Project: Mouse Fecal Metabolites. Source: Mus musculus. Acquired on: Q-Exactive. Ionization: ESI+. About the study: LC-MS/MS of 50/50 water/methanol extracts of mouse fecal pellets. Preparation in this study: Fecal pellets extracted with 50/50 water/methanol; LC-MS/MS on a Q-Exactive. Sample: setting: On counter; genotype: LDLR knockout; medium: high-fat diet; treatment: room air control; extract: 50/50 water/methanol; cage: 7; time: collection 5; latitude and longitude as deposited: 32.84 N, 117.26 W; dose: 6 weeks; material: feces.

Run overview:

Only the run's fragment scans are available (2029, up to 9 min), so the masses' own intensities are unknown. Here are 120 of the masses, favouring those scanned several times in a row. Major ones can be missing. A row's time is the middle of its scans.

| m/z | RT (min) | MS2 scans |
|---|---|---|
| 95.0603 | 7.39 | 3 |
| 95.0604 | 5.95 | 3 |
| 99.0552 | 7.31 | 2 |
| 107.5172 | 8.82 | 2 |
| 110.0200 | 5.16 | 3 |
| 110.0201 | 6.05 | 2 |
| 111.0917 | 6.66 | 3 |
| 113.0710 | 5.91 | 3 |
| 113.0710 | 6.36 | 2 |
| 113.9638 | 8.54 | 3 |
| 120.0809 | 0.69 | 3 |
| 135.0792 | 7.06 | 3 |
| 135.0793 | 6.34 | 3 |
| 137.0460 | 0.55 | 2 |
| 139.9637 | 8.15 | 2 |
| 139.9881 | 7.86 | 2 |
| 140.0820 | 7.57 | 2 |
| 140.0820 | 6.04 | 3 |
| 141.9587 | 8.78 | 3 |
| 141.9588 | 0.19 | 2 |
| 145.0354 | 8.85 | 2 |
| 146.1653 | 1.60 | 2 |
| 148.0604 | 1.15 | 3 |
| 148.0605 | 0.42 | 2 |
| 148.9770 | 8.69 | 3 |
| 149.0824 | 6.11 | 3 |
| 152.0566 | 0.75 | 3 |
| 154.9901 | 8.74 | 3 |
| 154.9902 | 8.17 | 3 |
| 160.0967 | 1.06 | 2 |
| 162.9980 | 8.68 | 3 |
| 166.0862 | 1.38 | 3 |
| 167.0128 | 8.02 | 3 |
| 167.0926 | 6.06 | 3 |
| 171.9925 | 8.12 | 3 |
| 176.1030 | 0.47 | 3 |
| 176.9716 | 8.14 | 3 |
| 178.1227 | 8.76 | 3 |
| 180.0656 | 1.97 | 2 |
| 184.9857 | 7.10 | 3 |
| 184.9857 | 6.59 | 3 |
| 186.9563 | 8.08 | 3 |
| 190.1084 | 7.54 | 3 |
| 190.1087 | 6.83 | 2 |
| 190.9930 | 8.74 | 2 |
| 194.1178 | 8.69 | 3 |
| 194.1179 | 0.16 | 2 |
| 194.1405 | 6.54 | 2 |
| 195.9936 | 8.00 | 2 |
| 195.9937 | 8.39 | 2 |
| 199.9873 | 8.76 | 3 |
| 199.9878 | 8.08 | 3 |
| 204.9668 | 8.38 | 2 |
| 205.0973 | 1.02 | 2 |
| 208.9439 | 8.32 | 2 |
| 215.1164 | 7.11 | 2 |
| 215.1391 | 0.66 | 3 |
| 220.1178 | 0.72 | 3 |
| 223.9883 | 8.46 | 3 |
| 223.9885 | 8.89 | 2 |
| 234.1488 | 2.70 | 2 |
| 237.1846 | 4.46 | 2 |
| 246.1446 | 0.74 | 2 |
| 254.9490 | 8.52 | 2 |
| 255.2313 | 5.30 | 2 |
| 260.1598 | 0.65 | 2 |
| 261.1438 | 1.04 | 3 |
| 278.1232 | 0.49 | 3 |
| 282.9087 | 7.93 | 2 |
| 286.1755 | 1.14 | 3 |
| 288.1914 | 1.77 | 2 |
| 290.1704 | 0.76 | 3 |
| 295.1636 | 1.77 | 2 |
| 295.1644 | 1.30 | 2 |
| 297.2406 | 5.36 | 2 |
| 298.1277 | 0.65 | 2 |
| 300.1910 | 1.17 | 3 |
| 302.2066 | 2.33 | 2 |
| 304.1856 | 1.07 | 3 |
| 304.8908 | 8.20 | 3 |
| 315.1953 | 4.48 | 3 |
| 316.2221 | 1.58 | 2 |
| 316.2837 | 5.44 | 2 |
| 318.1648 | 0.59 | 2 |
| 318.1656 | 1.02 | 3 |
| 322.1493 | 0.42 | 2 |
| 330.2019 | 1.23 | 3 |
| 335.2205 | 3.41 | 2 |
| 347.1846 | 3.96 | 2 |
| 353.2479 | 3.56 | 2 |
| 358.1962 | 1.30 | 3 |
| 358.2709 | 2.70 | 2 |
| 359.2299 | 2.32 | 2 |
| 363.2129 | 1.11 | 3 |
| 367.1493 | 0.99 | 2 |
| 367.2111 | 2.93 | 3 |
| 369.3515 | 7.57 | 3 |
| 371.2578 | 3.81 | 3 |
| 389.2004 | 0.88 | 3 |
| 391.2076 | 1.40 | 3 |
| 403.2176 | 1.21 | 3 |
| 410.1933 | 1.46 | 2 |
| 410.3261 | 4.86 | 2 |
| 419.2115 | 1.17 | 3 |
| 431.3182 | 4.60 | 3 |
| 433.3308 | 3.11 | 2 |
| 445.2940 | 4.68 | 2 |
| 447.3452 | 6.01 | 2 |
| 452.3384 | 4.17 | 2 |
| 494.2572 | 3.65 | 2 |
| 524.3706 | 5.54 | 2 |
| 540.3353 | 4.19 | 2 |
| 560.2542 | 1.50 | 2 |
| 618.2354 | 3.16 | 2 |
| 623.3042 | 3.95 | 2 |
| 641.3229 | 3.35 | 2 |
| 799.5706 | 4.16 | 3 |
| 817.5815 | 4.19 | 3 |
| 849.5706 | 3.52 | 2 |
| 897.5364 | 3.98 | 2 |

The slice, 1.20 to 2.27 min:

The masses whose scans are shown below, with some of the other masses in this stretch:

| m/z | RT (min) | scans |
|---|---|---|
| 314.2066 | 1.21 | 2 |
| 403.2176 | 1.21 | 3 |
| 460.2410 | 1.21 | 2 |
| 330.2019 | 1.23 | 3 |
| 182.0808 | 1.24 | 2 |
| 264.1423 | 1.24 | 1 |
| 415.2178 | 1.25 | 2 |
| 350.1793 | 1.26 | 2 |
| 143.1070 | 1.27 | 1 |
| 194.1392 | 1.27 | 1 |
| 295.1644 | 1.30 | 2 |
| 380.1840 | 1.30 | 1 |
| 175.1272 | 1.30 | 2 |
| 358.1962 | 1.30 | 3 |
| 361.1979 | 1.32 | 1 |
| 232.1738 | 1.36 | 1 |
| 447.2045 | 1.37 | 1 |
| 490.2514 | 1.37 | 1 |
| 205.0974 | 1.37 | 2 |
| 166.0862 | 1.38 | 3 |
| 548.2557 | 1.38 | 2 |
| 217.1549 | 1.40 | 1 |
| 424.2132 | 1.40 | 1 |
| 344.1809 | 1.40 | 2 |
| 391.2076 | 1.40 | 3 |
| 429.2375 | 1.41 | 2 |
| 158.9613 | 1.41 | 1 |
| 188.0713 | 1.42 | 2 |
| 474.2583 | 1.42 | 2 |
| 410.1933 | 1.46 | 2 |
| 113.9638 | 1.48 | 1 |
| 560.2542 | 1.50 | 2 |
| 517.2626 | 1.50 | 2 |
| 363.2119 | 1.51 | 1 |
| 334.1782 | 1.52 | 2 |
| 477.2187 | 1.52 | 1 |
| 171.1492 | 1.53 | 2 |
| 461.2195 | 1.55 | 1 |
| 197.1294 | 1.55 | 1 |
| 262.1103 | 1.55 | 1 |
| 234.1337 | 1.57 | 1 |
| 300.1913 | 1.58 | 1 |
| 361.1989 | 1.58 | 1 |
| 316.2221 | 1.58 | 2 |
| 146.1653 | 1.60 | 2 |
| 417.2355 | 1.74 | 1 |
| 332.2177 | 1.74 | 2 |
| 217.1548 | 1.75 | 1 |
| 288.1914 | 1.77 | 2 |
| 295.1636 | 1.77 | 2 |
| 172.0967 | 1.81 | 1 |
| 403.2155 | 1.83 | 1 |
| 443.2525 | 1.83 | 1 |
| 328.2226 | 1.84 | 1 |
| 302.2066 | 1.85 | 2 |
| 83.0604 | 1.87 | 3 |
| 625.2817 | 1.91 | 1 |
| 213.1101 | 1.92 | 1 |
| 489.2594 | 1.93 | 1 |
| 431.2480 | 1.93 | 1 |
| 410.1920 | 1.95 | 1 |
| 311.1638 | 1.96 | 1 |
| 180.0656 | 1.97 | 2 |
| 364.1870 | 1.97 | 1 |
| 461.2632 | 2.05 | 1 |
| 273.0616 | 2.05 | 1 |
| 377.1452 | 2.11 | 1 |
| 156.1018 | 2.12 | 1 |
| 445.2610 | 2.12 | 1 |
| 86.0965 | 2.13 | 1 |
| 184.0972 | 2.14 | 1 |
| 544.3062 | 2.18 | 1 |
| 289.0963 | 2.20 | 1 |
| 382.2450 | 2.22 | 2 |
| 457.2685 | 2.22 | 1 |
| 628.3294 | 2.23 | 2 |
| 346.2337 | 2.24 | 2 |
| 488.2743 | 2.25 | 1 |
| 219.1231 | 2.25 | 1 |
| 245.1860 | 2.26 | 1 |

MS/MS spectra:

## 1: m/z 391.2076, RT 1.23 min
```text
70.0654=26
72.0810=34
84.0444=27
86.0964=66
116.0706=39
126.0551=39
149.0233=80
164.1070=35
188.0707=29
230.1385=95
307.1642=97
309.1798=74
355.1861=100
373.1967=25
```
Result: Likely formula C17H30N2O8 ([M+H]+, ion C17H31N2O8+). This scan alone may not settle the call.
Annotated peaks: m/z 373.1967 C17H29N2O7+ loss of H2O | m/z 355.1861 C17H27N2O6+ loss of 2 H2O | m/z 309.1798 C16H25N2O4+ | m/z 307.1642 C16H23N2O4+ | m/z 230.1385 C11H20NO4+ loss of C6H11NO4 | m/z 188.0707 C11H10NO2+ | m/z 164.1070 C10H14NO+ | m/z 149.0233 C8H5O3+ | m/z 126.0551 C6H8NO2+ | m/z 116.0706 C5H10NO2+ | m/z 86.0964 C5H12N+ | m/z 84.0444 C4H6NO+ | m/z 72.0810 C4H10N+ | m/z 70.0654 C4H8N+

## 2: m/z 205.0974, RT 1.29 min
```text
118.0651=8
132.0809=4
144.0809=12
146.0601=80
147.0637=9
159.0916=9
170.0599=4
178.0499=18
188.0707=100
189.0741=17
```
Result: Neutral formula C11H12N2O2 ([M+H]+); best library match Tryptophan, SMILES NC(Cc1c[nH]c2ccccc12)C(=O)O. The isomer O=C(O)CNCc1c[nH]c2ccccc12 fits about as well. (Organoheterocyclic compounds > Indoles and derivatives).
Annotated peaks: m/z 188.0707 C11H10NO2+ loss of NH3 | m/z 170.0599 C11H8NO+ loss of H2O + NH3 | m/z 159.0916 C10H11N2+ loss of CH2O2 | m/z 146.0601 C9H8NO+ loss of C2H5NO | m/z 144.0809 C10H10N+ loss of CH3NO2 | m/z 132.0809 C9H10N+ loss of C2H3NO2 | m/z 118.0651 C8H8N+ loss of C3H5NO2

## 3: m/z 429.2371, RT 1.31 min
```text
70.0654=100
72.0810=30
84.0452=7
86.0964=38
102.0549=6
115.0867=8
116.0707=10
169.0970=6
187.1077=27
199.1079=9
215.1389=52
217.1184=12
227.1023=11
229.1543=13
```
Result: Fragments with one fitting formula: 116.0707 C5H10NO2+, 115.0867 C5H11N2O+, 102.0549 C4H8NO2+, 86.0964 C5H12N+, 84.0452 C4H6NO+, 72.0810 C4H10N+, 70.0654 C4H8N+. Formula candidates: C24H33N2O5+, score 0.21. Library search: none.

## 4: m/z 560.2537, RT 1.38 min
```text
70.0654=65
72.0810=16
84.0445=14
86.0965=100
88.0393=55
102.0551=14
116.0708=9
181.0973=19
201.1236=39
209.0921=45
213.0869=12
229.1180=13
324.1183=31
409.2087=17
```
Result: Likely formula C23H37N5O11 ([M+H]+, ion C23H38N5O11+).
Annotated peaks: m/z 324.1183 C14H18N3O6+ | m/z 229.1180 C10H17N2O4+ | m/z 213.0869 C9H13N2O4+ | m/z 209.0921 C10H13N2O3+ | m/z 201.1236 C9H17N2O3+ | m/z 181.0973 C9H13N2O2+ | m/z 116.0708 C5H10NO2+ | m/z 102.0551 C4H8NO2+ | m/z 88.0393 C3H6NO2+ | m/z 86.0965 C5H12N+ | m/z 84.0445 C4H6NO+ | m/z 72.0810 C4H10N+ | m/z 70.0654 C4H8N+

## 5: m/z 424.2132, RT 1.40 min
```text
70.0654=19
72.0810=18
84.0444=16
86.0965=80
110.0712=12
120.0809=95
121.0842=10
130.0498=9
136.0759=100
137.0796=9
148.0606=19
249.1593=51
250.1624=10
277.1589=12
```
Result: Fragments with one fitting formula: 130.0498 C5H8NO3+, 120.0809 C8H10N+, 86.0965 C5H12N+, 84.0444 C4H6NO+, 72.0810 C4H10N+, 70.0654 C4H8N+. Formula: undetermined. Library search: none.

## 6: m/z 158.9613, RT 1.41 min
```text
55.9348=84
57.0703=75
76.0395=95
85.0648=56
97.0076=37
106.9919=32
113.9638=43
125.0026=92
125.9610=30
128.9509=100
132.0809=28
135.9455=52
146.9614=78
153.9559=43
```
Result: Likely salt cluster ion.

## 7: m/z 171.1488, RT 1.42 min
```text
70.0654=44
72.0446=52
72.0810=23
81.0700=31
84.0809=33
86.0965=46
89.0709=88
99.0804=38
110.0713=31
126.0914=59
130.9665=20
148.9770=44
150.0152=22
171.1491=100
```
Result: Likely formula C9H18N2O ([M+H]+, ion C9H19N2O+).
Annotated peaks: m/z 171.1491 C9H19N2O+ (precursor) | m/z 126.0914 C7H12NO+ loss of C2H7N | m/z 99.0804 C6H11O+ loss of C3H8N2 | m/z 89.0709 C3H9N2O+ loss of C6H10 | m/z 86.0965 C5H12N+ loss of C4H7NO | m/z 84.0809 C5H10N+ loss of C4H9NO | m/z 81.0700 C6H9+ loss of C3H10N2O | m/z 72.0810 C4H10N+ loss of C5H9NO | m/z 72.0446 C3H6NO+ loss of C6H13N | m/z 70.0654 C4H8N+ loss of C5H11NO

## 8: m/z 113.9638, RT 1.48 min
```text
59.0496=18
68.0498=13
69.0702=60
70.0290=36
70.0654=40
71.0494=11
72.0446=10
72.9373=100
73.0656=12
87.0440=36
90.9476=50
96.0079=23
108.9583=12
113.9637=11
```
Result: Probably not a sample metabolite as such: iron adduct ion, FeC2H4NO+.

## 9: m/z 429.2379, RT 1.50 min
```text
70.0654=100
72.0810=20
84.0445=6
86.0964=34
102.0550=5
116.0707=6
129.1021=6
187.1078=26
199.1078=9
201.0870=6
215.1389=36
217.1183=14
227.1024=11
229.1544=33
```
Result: Best ion formula, uncertain: C19H33N4O7+. This scan alone may not settle the call.
Annotated peaks: m/z 229.1544 C11H21N2O3+ | m/z 227.1024 C10H15N2O4+ | m/z 217.1183 C9H17N2O4+ | m/z 215.1389 C10H19N2O3+ | m/z 201.0870 C8H13N2O4+ | m/z 199.1078 C9H15N2O3+ | m/z 187.1078 C8H15N2O3+ | m/z 129.1021 C6H13N2O+ | m/z 116.0707 C5H10NO2+ | m/z 102.0550 C4H8NO2+ | m/z 86.0964 C5H12N+ | m/z 84.0445 C4H6NO+ | m/z 72.0810 C4H10N+ | m/z 70.0654 C4H8N+

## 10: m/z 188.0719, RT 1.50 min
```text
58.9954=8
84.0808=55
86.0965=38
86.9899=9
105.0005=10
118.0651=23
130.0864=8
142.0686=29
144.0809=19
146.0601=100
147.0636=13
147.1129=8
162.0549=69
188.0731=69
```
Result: This mass peaks at the same time as that of scan 2, and the two masses fit one molecule, C11H12N2O2, as [M+H]+ there and [M+H-NH3]+ here. From this scan alone: Formula candidates: C11H10NO2+, score 0.74. Under C11H10NO2+: fragment formulas: 162.0549 C9H8NO2+, 146.0601 C9H8NO+, 144.0809 C10H10N+, 118.0651 C8H8N+. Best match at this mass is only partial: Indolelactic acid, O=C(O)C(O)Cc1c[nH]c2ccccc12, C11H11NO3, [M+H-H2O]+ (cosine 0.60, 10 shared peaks).

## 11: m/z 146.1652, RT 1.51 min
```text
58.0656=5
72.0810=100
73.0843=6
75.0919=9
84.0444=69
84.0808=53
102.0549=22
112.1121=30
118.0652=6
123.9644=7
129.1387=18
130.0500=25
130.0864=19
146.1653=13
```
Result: Best structure, with high confidence: spermidine, NCCCCNCCCN (C7H19N3, [M+H]+). Much of the strong signal is not assigned to this ion.

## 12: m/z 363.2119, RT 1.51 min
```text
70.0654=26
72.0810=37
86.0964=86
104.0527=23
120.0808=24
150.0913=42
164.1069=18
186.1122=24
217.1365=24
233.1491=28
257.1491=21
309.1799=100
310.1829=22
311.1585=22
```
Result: Likely formula C16H30N2O7 ([M+H]+, ion C16H31N2O7+). This scan alone may not settle the call.
Annotated peaks: m/z 311.1585 C15H23N2O5+ | m/z 309.1799 C16H25N2O4+ loss of 3 H2O | m/z 257.1491 C12H21N2O4+ loss of C4H10O3 | m/z 233.1491 C10H21N2O4+ loss of C6H10O3 | m/z 186.1122 C9H16NO3+ loss of C7H15NO4 | m/z 164.1069 C10H14NO+ | m/z 150.0913 C9H12NO+ | m/z 120.0808 C8H10N+ | m/z 86.0964 C5H12N+ | m/z 72.0810 C4H10N+ | m/z 70.0654 C4H8N+

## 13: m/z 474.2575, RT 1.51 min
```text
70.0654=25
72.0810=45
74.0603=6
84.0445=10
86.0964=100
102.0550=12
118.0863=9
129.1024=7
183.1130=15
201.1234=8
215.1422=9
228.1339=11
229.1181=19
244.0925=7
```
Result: Likely formula C20H35N5O8 ([M+H]+, ion C20H36N5O8+). This scan alone may not settle the call.
Annotated peaks: m/z 244.0925 C9H14N3O5+ | m/z 229.1181 C10H17N2O4+ | m/z 228.1339 C10H18N3O3+ | m/z 215.1422 C15H19O+ | m/z 201.1234 C9H17N2O3+ | m/z 183.1130 C9H15N2O2+ | m/z 129.1024 C6H13N2O+ | m/z 118.0863 C5H12NO2+ | m/z 102.0550 C4H8NO2+ | m/z 86.0964 C5H12N+ | m/z 84.0445 C4H6NO+ | m/z 74.0603 C3H8NO+ | m/z 72.0810 C4H10N+ | m/z 70.0654 C4H8N+

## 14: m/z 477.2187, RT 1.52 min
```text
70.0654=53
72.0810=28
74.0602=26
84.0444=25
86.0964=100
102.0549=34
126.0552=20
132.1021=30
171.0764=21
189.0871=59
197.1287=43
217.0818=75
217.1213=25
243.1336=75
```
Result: Best ion formula, uncertain: C19H33N4O10+.
Annotated peaks: m/z 243.1336 C11H19N2O4+ | m/z 217.1213 C14H17O2+ | m/z 217.0818 C8H13N2O5+ | m/z 197.1287 C10H17N2O2+ | m/z 189.0871 C7H13N2O4+ | m/z 171.0764 C7H11N2O3+ | m/z 132.1021 C6H14NO2+ | m/z 126.0552 C6H8NO2+ | m/z 102.0549 C4H8NO2+ | m/z 86.0964 C5H12N+ | m/z 84.0444 C4H6NO+ | m/z 74.0602 C3H8NO+ | m/z 72.0810 C4H10N+ | m/z 70.0654 C4H8N+

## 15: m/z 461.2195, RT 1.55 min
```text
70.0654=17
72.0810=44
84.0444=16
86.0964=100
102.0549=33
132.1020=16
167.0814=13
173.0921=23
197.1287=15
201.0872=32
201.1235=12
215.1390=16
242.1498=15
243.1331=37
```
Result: Fragments with one fitting formula: 102.0549 C4H8NO2+, 86.0964 C5H12N+, 84.0444 C4H6NO+, 72.0810 C4H10N+, 70.0654 C4H8N+. Formula: undetermined. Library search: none.

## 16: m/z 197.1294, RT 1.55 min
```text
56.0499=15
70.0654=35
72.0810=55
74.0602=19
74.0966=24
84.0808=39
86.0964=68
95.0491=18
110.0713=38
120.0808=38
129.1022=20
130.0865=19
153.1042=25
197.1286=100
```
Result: Likely formula C10H16N2O2 ([M+H]+, ion C10H17N2O2+).
Annotated peaks: m/z 197.1286 C10H17N2O2+ (precursor) | m/z 130.0865 C6H12NO2+ loss of C4H5N | m/z 129.1022 C6H13N2O+ loss of C4H4O | m/z 120.0808 C8H10N+ loss of C2H7NO2 | m/z 95.0491 C6H7O+ loss of C4H10N2O | m/z 86.0964 C5H12N+ loss of C5H5NO2 | m/z 84.0808 C5H10N+ loss of C5H7NO2 | m/z 74.0966 C4H12N+ loss of C6H5NO2 | m/z 74.0602 C3H8NO+ loss of C7H9NO | m/z 72.0810 C4H10N+ loss of C6H7NO2 | m/z 70.0654 C4H8N+ loss of C6H9NO2 | m/z 56.0499 C3H6N+ loss of C7H11NO2

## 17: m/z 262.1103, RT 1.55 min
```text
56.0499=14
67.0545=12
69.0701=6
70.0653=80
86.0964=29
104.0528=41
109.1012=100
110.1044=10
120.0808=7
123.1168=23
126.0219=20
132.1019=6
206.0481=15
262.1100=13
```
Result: Best ion formula, uncertain: C11H20NO4S+.
Annotated peaks: m/z 262.1100 C11H20NO4S+ (precursor) | m/z 206.0481 C7H12NO4S+ loss of C4H8 | m/z 132.1019 C6H14NO2+ loss of C5H6O2S | m/z 126.0219 C2H8NO3S+ loss of C9H12O | m/z 123.1168 C9H15+ loss of C2H5NO4S | m/z 120.0808 C8H10N+ | m/z 109.1012 C8H13+ loss of C3H7NO4S | m/z 104.0528 C4H10NS+ loss of C7H10O4 | m/z 86.0964 C5H12N+ loss of C6H8O4S | m/z 70.0653 C4H8N+ loss of C7H12O4S | m/z 69.0701 C5H9+ loss of C6H11NO4S | m/z 67.0545 C5H7+ loss of C6H13NO4S | m/z 56.0499 C3H6N+

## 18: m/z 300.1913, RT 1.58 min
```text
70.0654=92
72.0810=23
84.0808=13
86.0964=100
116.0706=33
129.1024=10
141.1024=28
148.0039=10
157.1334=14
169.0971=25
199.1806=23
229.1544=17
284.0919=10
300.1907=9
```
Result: Tentatively Ala-Pro-Ile, CCC(C)C(NC(=O)C1CCCN1C(=O)C(C)N)C(=O)O or a related isomer (C14H25N3O4, [M+H]+). Likely class: Carboxylic acids and derivatives.
Ranked candidates for C14H25N3O4 [M+H]+: Ala-Pro-Ile, CCC(C)C(NC(=O)C1CCCN1C(=O)C(C)N)C(=O)O 0.10 | Ala-Pro-Leu, CC(C)CC(NC(=O)C1CCCN1C(=O)C(C)N)C(=O)O 0.05 | not listed 0.85
Annotated peaks: m/z 300.1907 C14H26N3O4+ (precursor) | m/z 229.1544 C11H21N2O3+ loss of C3H5NO | m/z 199.1806 C11H23N2O+ loss of C3H3NO3 | m/z 169.0971 C8H13N2O2+ loss of C6H13NO2 | m/z 157.1334 C8H17N2O+ loss of C6H9NO3 | m/z 141.1024 C7H13N2O+ loss of C7H13NO3 | m/z 129.1024 C6H13N2O+ loss of C8H13NO3 | m/z 116.0706 C5H10NO2+ loss of C9H16N2O2 | m/z 86.0964 C5H12N+ | m/z 84.0808 C5H10N+ | m/z 72.0810 C4H10N+ | m/z 70.0654 C4H8N+

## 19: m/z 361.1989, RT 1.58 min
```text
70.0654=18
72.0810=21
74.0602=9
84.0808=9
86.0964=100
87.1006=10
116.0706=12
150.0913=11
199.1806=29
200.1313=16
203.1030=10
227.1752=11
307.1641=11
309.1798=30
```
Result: Best ion formula, uncertain: C16H29N2O7+. This scan alone may not settle the call.
Annotated peaks: m/z 307.1641 C16H23N2O4+ loss of 3 H2O | m/z 227.1752 C12H23N2O2+ loss of C4H6O5 | m/z 203.1030 C8H15N2O4+ loss of C8H14O3 | m/z 200.1313 C13H16N2+• | m/z 199.1806 C11H23N2O+ loss of C5H6O6 | m/z 150.0913 C9H12NO+ | m/z 116.0706 C5H10NO2+ | m/z 86.0964 C5H12N+ | m/z 84.0808 C5H10N+ | m/z 74.0602 C3H8NO+ | m/z 72.0810 C4H10N+ | m/z 70.0654 C4H8N+

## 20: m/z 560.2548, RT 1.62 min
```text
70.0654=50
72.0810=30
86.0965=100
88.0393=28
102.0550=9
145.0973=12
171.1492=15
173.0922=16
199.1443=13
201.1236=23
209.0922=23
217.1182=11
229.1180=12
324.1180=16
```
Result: Fragments with one fitting formula: 102.0550 C4H8NO2+, 88.0393 C3H6NO2+, 86.0965 C5H12N+, 72.0810 C4H10N+, 70.0654 C4H8N+. Formula: undetermined. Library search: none.

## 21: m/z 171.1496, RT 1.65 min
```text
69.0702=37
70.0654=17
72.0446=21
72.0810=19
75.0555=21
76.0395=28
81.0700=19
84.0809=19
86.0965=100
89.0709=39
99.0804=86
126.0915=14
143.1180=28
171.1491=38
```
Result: Best ion formula, uncertain: C9H19N2O+.
Annotated peaks: m/z 171.1491 C9H19N2O+ (precursor) | m/z 143.1180 C7H15N2O+ loss of C2H4 | m/z 126.0915 C7H12NO+ loss of C2H7N | m/z 99.0804 C6H11O+ loss of C3H8N2 | m/z 89.0709 C3H9N2O+ loss of C6H10 | m/z 86.0965 C5H12N+ loss of C4H7NO | m/z 84.0809 C5H10N+ loss of C4H9NO | m/z 81.0700 C6H9+ loss of C3H10N2O | m/z 75.0555 C2H7N2O+ loss of C7H12 | m/z 72.0810 C4H10N+ loss of C5H9NO | m/z 72.0446 C3H6NO+ loss of C6H13N | m/z 70.0654 C4H8N+ loss of C5H11NO | m/z 69.0702 C5H9+ loss of C4H10N2O

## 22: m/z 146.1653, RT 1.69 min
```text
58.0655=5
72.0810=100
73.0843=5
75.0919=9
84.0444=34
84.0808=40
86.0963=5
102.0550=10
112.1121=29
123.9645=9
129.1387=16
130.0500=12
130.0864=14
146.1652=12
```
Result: Best structure, with high confidence: spermidine, NCCCCNCCCN (C7H19N3, [M+H]+). Much of the strong signal is not assigned to this ion.

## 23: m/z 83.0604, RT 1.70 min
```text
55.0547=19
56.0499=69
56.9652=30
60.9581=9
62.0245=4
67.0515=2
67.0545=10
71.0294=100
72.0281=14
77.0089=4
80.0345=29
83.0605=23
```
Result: Precursor loses HCN to 56.0499. Fragments with one fitting formula: 56.0499 C3H6N+, 55.0547 C4H7+. Formula: undetermined. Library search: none.

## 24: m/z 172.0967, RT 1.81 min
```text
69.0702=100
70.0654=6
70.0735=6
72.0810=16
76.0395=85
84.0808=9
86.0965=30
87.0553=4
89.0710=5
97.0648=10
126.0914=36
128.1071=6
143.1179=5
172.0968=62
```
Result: Likely formula C8H13NO3 ([M+H]+, ion C8H14NO3+). Likely class: Carboxylic acids and derivatives.
Annotated peaks: m/z 172.0968 C8H14NO3+ (precursor) | m/z 128.1071 C7H14NO+ loss of CO2 | m/z 126.0914 C7H12NO+ loss of CH2O2 | m/z 97.0648 C6H9O+ loss of C2H5NO2 | m/z 86.0965 C5H12N+ loss of C3H2O3 | m/z 84.0808 C5H10N+ loss of C3H4O3 | m/z 76.0395 C2H6NO2+ loss of C6H8O | m/z 72.0810 C4H10N+ loss of C4H4O3 | m/z 70.0654 C4H8N+ loss of C4H6O3 | m/z 69.0702 C5H9+ loss of C3H5NO3

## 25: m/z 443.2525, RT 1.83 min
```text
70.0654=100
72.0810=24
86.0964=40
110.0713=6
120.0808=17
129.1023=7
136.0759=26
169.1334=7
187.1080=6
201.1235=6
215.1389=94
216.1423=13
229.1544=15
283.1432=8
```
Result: Likely formula C20H34N4O7 ([M+H]+, ion C20H35N4O7+).
Annotated peaks: m/z 283.1432 C17H19N2O2+ | m/z 229.1544 C11H21N2O3+ | m/z 215.1389 C10H19N2O3+ | m/z 201.1235 C9H17N2O3+ | m/z 187.1080 C8H15N2O3+ | m/z 169.1334 C9H17N2O+ | m/z 136.0759 C8H10NO+ | m/z 129.1023 C6H13N2O+ | m/z 120.0808 C8H10N+ | m/z 110.0713 C5H8N3+ | m/z 86.0964 C5H12N+ | m/z 72.0810 C4H10N+ | m/z 70.0654 C4H8N+

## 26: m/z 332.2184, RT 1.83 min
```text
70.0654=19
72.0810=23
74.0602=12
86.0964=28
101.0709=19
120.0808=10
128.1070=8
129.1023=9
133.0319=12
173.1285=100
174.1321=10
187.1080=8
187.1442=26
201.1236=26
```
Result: Likely formula C15H29N3O5 ([M+H]+, ion C15H30N3O5+).
Ranked candidates for C15H29N3O5 [M+H]+: Thr-Val-Leu, CC(C)CC(NC(=O)C(NC(=O)C(N)C(C)O)C(C)C)C(=O)O 0.20 | Thr-Val-Ile, CCC(C)C(NC(=O)C(NC(=O)C(N)C(C)O)C(C)C)C(=O)O 0.14 | not listed 0.66
Annotated peaks: m/z 201.1236 C9H17N2O3+ loss of C6H13NO2 | m/z 187.1442 C9H19N2O2+ loss of C6H11NO3 | m/z 187.1080 C8H15N2O3+ loss of C7H15NO2 | m/z 173.1285 C8H17N2O2+ loss of C7H13NO3 | m/z 129.1023 C6H13N2O+ | m/z 128.1070 C7H14NO+ | m/z 120.0808 C8H10N+ | m/z 101.0709 C4H9N2O+ | m/z 86.0964 C5H12N+ | m/z 74.0602 C3H8NO+ | m/z 72.0810 C4H10N+ | m/z 70.0654 C4H8N+

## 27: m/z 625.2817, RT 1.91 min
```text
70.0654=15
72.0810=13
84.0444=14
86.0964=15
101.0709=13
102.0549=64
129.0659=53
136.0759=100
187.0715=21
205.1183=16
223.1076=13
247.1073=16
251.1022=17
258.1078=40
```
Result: Likely formula C27H40N6O11 ([M+H]+, ion C27H41N6O11+).
Ranked candidates for C27H40N6O11 [M+H]+: CC(N)C(=O)NCC(=O)NC(CCC(=O)O)C(=O)NC(Cc1ccc(O)cc1)C(=O)NC(CO)C(=O)NC(C(=O)O)C(C)C (in silico) 0.12 | CC(NC(=O)CN)C(=O)NC(CCC(=O)O)C(=O)NC(Cc1ccc(O)cc1)C(=O)NC(CO)C(=O)NC(C(=O)O)C(C)C (in silico) 0.06 | not listed 0.82
Annotated peaks: m/z 258.1078 C10H16N3O5+ | m/z 247.1073 C13H15N2O3+ | m/z 223.1076 C11H15N2O3+ | m/z 136.0759 C8H10NO+ | m/z 129.0659 C5H9N2O2+ | m/z 102.0549 C4H8NO2+ | m/z 101.0709 C4H9N2O+ | m/z 86.0964 C5H12N+ | m/z 84.0444 C4H6NO+ | m/z 72.0810 C4H10N+ | m/z 70.0654 C4H8N+

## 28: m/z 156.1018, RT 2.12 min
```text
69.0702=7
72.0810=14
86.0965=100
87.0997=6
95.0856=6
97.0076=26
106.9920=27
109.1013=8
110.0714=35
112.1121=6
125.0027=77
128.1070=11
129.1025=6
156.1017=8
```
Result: The ion is C8H14NO2+.
Annotated peaks: m/z 156.1017 C8H14NO2+ (precursor) | m/z 128.1070 C7H14NO+ loss of CO | m/z 112.1121 C7H14N+ loss of CO2 | m/z 95.0856 C7H11+ loss of CH3NO2 | m/z 86.0965 C5H12N+ loss of C3H2O2 | m/z 72.0810 C4H10N+ loss of C4H4O2 | m/z 69.0702 C5H9+ loss of C3H5NO2

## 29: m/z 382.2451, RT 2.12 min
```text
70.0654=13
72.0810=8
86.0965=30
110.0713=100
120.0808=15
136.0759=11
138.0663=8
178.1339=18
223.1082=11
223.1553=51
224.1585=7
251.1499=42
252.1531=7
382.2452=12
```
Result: Tentatively CCC(C)C(NC(=O)C(Cc1cnc[nH]1)NC(=O)C(N)CC(C)C)C(=O)O or a related isomer (C18H31N5O4, [M+H]+). Likely class: Polypeptides.
Annotated peaks: m/z 382.2452 C18H32N5O4+ (precursor) | m/z 251.1499 C12H19N4O2+ loss of C6H13NO2 | m/z 223.1553 C11H19N4O+ loss of C7H13NO3 | m/z 223.1082 C11H15N2O3+ loss of C7H17N3O | m/z 178.1339 C10H16N3+ | m/z 138.0663 C6H8N3O+ | m/z 136.0759 C8H10NO+ | m/z 120.0808 C8H10N+ | m/z 110.0713 C5H8N3+ | m/z 86.0965 C5H12N+ | m/z 72.0810 C4H10N+ | m/z 70.0654 C4H8N+

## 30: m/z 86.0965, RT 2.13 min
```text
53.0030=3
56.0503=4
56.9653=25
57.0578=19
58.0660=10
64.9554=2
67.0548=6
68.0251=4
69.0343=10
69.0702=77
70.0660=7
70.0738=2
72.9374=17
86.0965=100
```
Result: Likely formula C5H11N ([M+H]+, ion C5H12N+). This scan alone may not settle the call.
Ranked candidates for C5H11N [M+H]+: Piperidine, C1CCNCC1 0.14 | pentan-2-imine, CCCC(C)=N 0.06 | not listed 0.80
Annotated peaks: m/z 86.0965 C5H12N+ (precursor) | m/z 70.0660 C4H8N+ loss of CH4 | m/z 69.0702 C5H9+ loss of NH3 | m/z 58.0660 C3H8N+ loss of C2H4 | m/z 56.0503 C3H6N+ loss of C2H6

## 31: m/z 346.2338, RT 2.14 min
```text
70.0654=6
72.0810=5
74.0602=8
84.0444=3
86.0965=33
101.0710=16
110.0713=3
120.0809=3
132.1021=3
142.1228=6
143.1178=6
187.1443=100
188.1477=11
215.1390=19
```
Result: Likely formula C16H31N3O5 ([M+H]+, ion C16H32N3O5+). Likely class: Polypeptides.
Ranked candidates for C16H31N3O5 [M+H]+: Thr-Ile-Ile, CCC(C)C(NC(=O)C(NC(=O)C(N)C(C)O)C(C)CC)C(=O)O 0.13 | Thr-Ile-Leu, CCC(C)C(NC(=O)C(N)C(C)O)C(=O)NC(CC(C)C)C(=O)O 0.07 | Thr-Leu-Ile, CCC(C)C(NC(=O)C(CC(C)C)NC(=O)C(N)C(C)O)C(=O)O 0.05 | not listed 0.75
Annotated peaks: m/z 215.1390 C10H19N2O3+ loss of C6H13NO2 | m/z 187.1443 C9H19N2O2+ loss of C7H13NO3 | m/z 143.1178 C7H15N2O+ | m/z 142.1228 C8H16NO+ | m/z 101.0710 C4H9N2O+ | m/z 86.0965 C5H12N+ | m/z 74.0602 C3H8NO+ | m/z 72.0810 C4H10N+ | m/z 70.0654 C4H8N+

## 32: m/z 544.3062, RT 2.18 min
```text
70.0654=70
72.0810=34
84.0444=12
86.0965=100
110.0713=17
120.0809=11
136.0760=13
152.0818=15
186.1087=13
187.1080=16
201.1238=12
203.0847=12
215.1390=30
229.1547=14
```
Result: Fragments with one fitting formula: 120.0809 C8H10N+, 86.0965 C5H12N+, 84.0444 C4H6NO+, 72.0810 C4H10N+, 70.0654 C4H8N+. Formula: undetermined. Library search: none.

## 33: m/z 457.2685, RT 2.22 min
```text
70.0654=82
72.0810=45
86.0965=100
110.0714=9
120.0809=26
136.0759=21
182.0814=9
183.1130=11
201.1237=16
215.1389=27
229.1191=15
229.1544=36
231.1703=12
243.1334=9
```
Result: The ion is C21H37N4O7+.
Annotated peaks: m/z 243.1334 C11H19N2O4+ | m/z 231.1703 C11H23N2O3+ | m/z 229.1544 C11H21N2O3+ | m/z 229.1191 C10H17N2O4+ | m/z 215.1389 C10H19N2O3+ | m/z 201.1237 C9H17N2O3+ | m/z 183.1130 C9H15N2O2+ | m/z 182.0814 C9H12NO3+ | m/z 136.0759 C8H10NO+ | m/z 120.0809 C8H10N+ | m/z 110.0714 C5H8N3+ | m/z 86.0965 C5H12N+ | m/z 72.0810 C4H10N+ | m/z 70.0654 C4H8N+

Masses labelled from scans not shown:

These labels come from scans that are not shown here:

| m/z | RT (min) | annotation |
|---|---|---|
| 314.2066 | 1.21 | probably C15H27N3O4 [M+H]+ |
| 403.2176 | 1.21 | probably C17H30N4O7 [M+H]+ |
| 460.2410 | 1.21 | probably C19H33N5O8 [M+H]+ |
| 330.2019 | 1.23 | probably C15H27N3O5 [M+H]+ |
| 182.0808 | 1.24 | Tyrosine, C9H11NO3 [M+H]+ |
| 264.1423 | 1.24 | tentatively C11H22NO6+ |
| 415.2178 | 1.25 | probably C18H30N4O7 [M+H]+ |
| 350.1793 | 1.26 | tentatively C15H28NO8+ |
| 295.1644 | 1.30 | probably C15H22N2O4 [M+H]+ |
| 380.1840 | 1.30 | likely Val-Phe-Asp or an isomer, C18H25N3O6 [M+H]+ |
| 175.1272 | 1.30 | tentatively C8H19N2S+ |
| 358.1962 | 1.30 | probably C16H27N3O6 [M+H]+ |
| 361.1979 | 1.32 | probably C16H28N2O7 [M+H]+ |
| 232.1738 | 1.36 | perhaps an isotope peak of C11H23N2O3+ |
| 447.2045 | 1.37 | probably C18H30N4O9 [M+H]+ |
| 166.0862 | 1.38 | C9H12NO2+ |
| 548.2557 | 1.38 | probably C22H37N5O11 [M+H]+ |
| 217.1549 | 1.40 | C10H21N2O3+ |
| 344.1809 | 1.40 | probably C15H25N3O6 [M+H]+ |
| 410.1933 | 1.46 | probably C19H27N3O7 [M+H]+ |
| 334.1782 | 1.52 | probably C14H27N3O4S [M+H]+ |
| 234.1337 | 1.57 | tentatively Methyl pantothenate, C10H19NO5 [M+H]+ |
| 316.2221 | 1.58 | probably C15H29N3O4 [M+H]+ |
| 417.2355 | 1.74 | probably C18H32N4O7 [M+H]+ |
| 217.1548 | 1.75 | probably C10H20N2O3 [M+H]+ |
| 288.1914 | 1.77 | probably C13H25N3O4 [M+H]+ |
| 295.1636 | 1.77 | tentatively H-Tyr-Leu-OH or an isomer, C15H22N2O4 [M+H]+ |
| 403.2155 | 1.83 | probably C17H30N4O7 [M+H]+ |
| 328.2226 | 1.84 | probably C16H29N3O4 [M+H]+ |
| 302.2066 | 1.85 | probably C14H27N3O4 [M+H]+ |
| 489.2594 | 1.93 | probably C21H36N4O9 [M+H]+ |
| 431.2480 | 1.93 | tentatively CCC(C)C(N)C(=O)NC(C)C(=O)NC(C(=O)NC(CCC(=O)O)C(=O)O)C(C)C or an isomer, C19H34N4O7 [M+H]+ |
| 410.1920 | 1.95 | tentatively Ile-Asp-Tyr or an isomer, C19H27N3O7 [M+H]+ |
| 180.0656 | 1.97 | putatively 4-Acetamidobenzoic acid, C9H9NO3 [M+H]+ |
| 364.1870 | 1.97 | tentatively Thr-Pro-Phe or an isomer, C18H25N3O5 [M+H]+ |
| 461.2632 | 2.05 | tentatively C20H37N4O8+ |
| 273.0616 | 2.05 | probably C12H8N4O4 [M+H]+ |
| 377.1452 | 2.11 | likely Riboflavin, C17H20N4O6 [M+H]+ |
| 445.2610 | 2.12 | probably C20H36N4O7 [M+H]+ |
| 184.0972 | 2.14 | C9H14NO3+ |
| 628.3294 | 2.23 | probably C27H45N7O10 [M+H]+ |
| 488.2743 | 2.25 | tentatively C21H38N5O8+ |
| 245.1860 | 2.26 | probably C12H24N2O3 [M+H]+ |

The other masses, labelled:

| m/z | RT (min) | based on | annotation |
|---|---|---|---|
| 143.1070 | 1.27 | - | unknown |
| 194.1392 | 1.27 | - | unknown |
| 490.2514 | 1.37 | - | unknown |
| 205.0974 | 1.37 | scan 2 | putatively Tryptophan or an isomer, C11H12N2O2 [M+H]+ |
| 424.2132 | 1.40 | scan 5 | unknown |
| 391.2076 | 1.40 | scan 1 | probably C17H30N2O8 [M+H]+ |
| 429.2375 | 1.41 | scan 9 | tentatively C19H33N4O7+ |
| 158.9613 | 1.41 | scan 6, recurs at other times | probably a salt cluster ion (perhaps background, or a peak's tail) |
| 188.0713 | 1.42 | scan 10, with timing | probably [M+H-NH3]+ of the molecule that gives 205.0974 (putatively Tryptophan or an isomer) |
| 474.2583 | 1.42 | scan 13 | probably C20H35N5O8 [M+H]+ |
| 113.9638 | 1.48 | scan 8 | probably an iron adduct ion |
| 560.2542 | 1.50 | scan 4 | probably C23H37N5O11 [M+H]+ |
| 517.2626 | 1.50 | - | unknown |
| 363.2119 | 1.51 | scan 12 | probably C16H30N2O7 [M+H]+ |
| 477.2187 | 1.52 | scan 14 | tentatively C19H33N4O10+ |
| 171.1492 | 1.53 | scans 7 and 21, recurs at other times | probably C9H18N2O [M+H]+ (perhaps background, or a peak's tail) |
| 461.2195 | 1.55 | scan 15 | unknown |
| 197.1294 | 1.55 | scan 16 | probably C10H16N2O2 [M+H]+ |
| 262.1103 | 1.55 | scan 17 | tentatively C11H20NO4S+ |
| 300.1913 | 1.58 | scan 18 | tentatively Ala-Pro-Ile or an isomer, C14H25N3O4 [M+H]+ |
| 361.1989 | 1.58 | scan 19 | tentatively C16H29N2O7+ |
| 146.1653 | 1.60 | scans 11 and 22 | likely spermidine, C7H19N3 [M+H]+ (the spectrum may be mixed) |
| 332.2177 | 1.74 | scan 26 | probably C15H29N3O5 [M+H]+ |
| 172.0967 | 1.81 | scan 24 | probably C8H13NO3 [M+H]+ |
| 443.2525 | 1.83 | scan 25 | probably C20H34N4O7 [M+H]+ |
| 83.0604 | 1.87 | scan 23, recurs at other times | unknown (perhaps background, or a peak's tail) |
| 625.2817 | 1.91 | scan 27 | probably C27H40N6O11 [M+H]+ |
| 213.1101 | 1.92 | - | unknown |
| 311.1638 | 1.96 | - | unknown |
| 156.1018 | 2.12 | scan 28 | C8H14NO2+ |
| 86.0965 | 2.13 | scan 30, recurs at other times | probably C5H11N [M+H]+ (perhaps background, or a peak's tail) |
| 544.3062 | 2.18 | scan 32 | unknown |
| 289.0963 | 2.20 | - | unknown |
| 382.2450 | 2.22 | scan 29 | tentatively CCC(C)C(NC(=O)C(Cc1cnc[nH]1)NC(=O)C(N)CC(C)C)C(=O)O or an isomer, C18H31N5O4 [M+H]+ |
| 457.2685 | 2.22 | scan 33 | C21H37N4O7+ |
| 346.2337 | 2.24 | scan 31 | probably C16H31N3O5 [M+H]+ |
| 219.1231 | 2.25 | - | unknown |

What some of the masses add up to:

- At 1.37 min, 2 masses probably come from one molecule, putatively Tryptophan or an isomer (C11H12N2O2): 205.0974 [M+H]+ and 188.0713 [M+H-NH3]+.